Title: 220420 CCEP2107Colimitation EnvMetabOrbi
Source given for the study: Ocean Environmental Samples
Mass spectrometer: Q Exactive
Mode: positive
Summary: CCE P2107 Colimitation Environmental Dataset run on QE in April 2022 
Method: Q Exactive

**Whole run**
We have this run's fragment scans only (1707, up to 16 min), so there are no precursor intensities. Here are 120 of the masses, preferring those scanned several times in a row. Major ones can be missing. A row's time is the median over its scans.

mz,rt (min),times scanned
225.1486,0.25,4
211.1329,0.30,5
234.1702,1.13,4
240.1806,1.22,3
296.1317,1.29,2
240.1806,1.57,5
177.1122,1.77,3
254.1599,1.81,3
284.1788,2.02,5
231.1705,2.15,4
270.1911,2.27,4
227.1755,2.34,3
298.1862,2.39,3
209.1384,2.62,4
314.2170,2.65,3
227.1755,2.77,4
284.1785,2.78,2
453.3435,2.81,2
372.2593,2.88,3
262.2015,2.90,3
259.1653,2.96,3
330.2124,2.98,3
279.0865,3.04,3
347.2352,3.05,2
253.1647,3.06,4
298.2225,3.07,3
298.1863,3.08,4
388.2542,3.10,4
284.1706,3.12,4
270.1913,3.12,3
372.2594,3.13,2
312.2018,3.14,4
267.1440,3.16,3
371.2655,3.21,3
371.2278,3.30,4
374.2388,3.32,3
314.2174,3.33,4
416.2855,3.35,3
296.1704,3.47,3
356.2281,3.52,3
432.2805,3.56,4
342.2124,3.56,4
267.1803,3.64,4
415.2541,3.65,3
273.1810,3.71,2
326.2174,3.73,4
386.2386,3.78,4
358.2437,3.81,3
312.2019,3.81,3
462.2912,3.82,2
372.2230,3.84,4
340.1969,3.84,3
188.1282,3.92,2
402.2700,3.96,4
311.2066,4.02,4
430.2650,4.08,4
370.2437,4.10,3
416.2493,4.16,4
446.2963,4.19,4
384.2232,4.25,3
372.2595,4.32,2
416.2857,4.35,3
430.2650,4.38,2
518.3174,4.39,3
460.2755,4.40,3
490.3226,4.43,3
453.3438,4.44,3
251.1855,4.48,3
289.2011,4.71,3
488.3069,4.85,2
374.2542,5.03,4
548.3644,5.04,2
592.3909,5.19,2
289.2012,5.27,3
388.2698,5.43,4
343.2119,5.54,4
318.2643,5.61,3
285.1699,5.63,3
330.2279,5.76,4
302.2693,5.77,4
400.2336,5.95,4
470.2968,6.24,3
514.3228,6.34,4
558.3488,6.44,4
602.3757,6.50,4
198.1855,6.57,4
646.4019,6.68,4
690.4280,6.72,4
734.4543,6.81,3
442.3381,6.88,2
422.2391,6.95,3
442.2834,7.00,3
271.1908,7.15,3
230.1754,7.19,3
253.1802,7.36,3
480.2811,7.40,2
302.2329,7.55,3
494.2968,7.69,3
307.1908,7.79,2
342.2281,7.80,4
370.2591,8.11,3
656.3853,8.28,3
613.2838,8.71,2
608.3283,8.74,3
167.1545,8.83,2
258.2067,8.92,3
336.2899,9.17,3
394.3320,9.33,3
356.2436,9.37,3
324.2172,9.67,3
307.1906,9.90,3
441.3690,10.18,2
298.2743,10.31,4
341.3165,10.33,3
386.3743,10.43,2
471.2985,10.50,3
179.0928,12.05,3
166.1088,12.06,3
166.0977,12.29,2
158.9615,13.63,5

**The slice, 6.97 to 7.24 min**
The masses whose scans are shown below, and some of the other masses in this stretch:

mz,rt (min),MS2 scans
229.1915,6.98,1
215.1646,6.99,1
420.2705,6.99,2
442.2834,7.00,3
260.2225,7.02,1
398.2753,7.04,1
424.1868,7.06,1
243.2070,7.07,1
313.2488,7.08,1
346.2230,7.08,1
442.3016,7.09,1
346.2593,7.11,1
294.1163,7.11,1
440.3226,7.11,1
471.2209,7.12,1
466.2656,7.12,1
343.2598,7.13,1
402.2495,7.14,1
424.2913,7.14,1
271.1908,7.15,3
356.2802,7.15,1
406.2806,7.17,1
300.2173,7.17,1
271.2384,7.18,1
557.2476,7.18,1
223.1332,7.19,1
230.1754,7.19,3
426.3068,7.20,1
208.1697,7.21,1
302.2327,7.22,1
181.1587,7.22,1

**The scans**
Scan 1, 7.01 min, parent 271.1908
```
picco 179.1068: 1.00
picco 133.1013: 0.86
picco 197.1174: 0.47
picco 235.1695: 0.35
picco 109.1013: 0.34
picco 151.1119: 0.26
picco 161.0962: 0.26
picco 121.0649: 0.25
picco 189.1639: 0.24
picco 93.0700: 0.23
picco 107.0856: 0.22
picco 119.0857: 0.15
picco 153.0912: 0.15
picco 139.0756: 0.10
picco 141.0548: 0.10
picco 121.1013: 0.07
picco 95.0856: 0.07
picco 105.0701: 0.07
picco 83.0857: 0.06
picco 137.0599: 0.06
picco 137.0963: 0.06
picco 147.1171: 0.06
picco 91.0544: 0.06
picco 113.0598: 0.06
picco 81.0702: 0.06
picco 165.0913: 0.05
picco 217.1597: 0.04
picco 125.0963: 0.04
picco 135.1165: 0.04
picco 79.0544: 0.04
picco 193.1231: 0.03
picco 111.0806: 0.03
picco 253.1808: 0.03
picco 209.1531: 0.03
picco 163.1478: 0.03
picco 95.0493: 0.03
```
Losses from the precursor: 2 H2O to 235.1695. Likely formula C15H26O4 ([M+H]+, ion C15H27O4+).

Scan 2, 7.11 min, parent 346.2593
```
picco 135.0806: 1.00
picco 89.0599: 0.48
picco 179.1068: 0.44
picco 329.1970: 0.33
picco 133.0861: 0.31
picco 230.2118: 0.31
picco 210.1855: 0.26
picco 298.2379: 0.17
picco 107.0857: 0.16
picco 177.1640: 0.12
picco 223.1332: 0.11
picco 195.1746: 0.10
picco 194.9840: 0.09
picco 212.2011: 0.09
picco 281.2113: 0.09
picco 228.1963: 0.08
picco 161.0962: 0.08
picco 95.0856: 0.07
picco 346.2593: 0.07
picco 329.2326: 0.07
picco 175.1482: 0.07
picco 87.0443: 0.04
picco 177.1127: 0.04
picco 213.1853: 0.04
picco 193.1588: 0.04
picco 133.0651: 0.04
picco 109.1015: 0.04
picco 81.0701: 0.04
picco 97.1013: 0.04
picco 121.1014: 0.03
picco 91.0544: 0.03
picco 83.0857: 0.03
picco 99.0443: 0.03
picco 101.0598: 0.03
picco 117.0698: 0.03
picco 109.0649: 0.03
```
Tentative composition C18H36NO5+.

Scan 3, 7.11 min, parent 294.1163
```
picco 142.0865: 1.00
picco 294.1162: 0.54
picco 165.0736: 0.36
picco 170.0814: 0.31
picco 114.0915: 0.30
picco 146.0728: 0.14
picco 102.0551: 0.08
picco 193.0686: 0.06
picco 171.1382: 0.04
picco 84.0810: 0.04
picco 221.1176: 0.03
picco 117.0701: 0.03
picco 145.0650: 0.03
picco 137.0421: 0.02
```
Likely formula C15H19NO3S ([M+H]+, ion C15H20NO3S+).

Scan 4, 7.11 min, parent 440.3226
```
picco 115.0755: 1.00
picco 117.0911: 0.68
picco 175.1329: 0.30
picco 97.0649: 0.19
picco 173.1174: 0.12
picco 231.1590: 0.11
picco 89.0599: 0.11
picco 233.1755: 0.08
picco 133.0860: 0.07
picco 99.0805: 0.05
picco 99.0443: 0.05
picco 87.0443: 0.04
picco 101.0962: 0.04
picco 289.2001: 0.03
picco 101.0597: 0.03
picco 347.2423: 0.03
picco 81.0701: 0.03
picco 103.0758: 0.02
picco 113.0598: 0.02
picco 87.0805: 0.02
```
Likely formula C21H42O8 ([M+NH4]+, ion C21H46NO8+). Class: Organooxygen compounds.
Possible structures for C21H42O8 [M+NH4]+ (probability): CC(O)COC(C)COC(C)COC(C)COC(C)COC(C)COCC1CO1 (in silico) (13%) | something else (87%)

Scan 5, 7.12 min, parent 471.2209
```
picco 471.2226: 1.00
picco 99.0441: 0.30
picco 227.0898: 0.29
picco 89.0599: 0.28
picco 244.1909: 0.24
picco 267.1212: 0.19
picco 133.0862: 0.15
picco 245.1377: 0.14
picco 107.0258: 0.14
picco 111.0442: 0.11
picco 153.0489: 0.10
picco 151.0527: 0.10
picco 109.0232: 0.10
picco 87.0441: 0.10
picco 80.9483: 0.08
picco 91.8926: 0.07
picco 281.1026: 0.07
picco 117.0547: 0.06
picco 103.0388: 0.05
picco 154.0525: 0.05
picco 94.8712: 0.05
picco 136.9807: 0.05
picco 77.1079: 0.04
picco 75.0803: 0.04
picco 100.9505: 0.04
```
Likely formula C21H36O10 ([M+Na]+, ion C21H36NaO10+). This scan alone may not settle the call.

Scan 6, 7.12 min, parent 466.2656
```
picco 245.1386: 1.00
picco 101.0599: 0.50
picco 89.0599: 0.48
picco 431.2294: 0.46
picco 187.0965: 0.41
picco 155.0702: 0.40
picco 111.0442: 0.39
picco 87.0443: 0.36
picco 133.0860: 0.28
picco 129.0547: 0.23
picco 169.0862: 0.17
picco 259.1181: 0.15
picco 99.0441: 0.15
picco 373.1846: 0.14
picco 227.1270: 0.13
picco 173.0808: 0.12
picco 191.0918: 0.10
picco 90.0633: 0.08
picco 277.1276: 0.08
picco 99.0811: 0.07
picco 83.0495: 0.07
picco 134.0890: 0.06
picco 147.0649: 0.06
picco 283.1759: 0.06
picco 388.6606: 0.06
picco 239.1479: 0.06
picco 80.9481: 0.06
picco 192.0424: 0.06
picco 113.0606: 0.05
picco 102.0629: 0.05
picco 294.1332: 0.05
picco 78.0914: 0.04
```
Comes out with scan 5, and the two masses fit one molecule, C21H36O10, as [M+Na]+ there and [M+NH4]+ here. The ion is then C21H40NO10+.

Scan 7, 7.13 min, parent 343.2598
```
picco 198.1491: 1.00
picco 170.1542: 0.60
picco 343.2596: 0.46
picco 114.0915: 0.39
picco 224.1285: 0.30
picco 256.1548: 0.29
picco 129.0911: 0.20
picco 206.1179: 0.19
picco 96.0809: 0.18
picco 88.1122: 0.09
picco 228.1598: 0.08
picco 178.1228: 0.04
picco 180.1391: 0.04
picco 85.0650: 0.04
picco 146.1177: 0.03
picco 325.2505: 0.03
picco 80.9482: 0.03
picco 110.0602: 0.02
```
Likely formula C18H34N2O4 ([M+H]+, ion C18H35N2O4+).
Possible structures for C18H34N2O4 [M+H]+ (probability): CCCCCNC(=O)CCCCC(=O)NCCCCCC(=O)OC (in silico) (18%) | something else (82%)

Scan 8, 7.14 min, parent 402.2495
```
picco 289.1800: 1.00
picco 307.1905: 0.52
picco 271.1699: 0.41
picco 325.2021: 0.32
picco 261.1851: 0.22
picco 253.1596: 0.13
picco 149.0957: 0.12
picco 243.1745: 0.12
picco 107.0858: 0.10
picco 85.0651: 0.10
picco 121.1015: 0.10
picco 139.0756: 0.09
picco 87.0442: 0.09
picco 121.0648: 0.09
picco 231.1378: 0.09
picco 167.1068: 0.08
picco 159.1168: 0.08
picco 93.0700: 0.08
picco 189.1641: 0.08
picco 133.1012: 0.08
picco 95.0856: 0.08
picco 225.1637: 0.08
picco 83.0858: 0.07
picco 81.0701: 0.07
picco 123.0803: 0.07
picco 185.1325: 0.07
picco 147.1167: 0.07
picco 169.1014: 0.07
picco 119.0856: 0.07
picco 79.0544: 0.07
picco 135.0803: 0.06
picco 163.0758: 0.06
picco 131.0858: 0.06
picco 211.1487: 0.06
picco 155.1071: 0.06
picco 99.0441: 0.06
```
Likely formula C20H32O7 ([M+NH4]+, ion C20H36NO7+).

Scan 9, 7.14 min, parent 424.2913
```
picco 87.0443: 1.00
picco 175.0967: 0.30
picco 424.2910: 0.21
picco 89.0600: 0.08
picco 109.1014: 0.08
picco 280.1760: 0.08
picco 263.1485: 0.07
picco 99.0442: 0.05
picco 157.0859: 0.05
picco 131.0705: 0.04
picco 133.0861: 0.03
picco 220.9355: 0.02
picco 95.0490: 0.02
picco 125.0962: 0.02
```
Tentative composition C20H42NO8+.

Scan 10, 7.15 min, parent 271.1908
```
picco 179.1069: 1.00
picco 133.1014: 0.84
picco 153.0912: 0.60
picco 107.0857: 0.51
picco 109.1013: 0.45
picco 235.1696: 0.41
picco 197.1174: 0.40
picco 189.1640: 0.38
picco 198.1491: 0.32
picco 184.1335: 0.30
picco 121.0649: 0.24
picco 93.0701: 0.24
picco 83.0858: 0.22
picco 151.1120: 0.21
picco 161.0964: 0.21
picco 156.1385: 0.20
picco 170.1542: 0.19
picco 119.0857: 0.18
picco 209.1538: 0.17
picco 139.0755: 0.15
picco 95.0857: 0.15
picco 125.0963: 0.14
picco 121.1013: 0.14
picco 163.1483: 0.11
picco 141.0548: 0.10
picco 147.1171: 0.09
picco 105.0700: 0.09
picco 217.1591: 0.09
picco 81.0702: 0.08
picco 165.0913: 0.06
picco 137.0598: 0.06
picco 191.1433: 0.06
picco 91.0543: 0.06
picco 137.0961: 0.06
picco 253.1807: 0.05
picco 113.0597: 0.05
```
Losses from the precursor: 2 H2O to 235.1696. Likely formula C15H26O4 ([M+H]+, ion C15H27O4+).

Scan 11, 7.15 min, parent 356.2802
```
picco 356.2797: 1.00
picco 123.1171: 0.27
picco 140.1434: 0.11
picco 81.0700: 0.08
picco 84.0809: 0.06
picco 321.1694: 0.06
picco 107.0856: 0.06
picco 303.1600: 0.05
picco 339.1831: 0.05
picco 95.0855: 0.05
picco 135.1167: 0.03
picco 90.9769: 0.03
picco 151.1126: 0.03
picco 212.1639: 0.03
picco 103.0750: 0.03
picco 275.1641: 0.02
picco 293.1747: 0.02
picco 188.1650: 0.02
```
Likely formula C20H37NO4 ([M+H]+, ion C20H38NO4+). Class: Fatty Acyls.

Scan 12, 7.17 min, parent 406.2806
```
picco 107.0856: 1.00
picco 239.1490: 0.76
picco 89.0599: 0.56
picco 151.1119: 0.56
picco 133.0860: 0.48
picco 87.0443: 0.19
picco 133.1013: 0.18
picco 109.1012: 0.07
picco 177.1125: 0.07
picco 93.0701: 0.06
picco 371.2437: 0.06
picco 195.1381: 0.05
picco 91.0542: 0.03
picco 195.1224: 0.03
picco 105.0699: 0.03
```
Likely formula C20H36O7 ([M+NH4]+, ion C20H40NO7+).

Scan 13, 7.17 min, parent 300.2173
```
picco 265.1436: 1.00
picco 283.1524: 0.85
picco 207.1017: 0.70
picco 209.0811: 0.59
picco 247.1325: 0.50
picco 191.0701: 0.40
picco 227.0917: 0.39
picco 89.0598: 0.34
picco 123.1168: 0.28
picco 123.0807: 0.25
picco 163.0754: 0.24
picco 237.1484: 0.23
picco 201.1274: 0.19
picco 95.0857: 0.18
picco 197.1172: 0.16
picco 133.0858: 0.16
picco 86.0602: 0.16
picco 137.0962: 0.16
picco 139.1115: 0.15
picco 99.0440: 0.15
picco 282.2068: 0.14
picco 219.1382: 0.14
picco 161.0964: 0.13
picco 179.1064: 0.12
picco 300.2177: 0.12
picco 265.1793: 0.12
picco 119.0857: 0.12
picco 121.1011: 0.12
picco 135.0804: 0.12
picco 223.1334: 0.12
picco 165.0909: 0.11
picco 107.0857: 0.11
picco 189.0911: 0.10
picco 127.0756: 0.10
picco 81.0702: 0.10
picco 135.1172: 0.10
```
Losses from the precursor: H2O to 282.2068, H2O + NH3 to 265.1793. The ion is C16H30NO4+. This scan alone may not settle the call. Much of the strong signal is not assigned to this ion.

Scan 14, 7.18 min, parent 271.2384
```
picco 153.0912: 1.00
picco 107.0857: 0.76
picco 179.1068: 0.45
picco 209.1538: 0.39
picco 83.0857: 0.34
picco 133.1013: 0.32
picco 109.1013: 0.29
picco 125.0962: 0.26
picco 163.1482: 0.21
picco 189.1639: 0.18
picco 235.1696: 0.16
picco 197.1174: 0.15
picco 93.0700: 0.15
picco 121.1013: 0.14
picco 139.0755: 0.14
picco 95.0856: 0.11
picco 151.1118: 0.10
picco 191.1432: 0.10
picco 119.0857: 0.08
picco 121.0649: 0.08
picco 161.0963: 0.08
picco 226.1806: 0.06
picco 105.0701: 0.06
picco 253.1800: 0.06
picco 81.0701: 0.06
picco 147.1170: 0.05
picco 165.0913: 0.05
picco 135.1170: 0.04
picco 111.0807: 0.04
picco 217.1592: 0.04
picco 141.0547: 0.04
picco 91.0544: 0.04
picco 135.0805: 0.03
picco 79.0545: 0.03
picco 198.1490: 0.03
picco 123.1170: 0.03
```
Small ions: 163.1482 C12H19+, 125.0962 C8H13O+, 109.1013 C8H13+, 107.0857 C8H11+, 83.0857 C6H11+. No formula scored well. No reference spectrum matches.

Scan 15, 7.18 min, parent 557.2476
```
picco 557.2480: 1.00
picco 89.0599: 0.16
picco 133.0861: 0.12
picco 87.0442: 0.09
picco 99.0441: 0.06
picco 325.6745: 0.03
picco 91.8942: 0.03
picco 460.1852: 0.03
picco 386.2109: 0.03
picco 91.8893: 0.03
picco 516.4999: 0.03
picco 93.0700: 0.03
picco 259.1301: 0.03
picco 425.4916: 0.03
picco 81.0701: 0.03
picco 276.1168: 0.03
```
Tentative composition C27H38N2NaO9+. This ion alone may not settle the call.

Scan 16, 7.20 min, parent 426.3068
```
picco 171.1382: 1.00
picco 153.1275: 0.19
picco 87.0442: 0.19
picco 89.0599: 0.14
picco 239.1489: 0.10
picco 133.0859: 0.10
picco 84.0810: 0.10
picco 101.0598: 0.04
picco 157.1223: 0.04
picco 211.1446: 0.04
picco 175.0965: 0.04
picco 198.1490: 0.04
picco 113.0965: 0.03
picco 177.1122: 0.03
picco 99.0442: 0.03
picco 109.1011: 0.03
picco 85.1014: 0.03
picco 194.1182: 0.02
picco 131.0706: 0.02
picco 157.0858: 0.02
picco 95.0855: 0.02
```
Tentative composition C20H44NO8+.

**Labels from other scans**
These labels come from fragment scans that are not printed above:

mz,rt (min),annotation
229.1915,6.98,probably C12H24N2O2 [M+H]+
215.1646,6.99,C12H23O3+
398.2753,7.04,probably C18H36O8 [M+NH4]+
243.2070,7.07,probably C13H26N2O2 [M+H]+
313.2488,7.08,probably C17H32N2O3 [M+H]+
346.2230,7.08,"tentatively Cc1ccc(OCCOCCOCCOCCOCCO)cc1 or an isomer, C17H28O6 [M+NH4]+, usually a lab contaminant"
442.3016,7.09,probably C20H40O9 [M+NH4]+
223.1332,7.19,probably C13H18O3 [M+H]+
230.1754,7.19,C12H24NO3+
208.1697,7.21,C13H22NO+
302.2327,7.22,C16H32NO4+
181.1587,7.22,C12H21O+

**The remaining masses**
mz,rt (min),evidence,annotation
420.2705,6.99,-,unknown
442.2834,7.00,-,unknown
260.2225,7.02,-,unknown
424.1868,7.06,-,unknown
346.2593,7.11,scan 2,tentatively C18H36NO5+
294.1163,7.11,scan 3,probably C15H19NO3S [M+H]+
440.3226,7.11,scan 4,probably C21H42O8 [M+NH4]+
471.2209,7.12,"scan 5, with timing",probably [M+Na]+ of the molecule that gives 466.2656 (C21H36O10)
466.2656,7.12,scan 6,probably C21H36O10 [M+NH4]+
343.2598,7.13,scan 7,probably C18H34N2O4 [M+H]+
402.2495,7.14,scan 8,probably C20H32O7 [M+NH4]+
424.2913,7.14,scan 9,tentatively C20H42NO8+
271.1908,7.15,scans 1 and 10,probably C15H26O4 [M+H]+
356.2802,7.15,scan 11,probably C20H37NO4 [M+H]+
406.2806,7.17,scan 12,probably C20H36O7 [M+NH4]+
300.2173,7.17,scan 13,probably C16H30NO4+ (the spectrum may be mixed)
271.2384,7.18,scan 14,unknown
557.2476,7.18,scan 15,tentatively C27H38N2NaO9+
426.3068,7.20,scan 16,tentatively C20H44NO8+

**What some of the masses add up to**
- At 7.12 min, 2 masses probably come from one molecule, C21H36O10: 466.2656 [M+NH4]+ and 471.2209 [M+Na]+.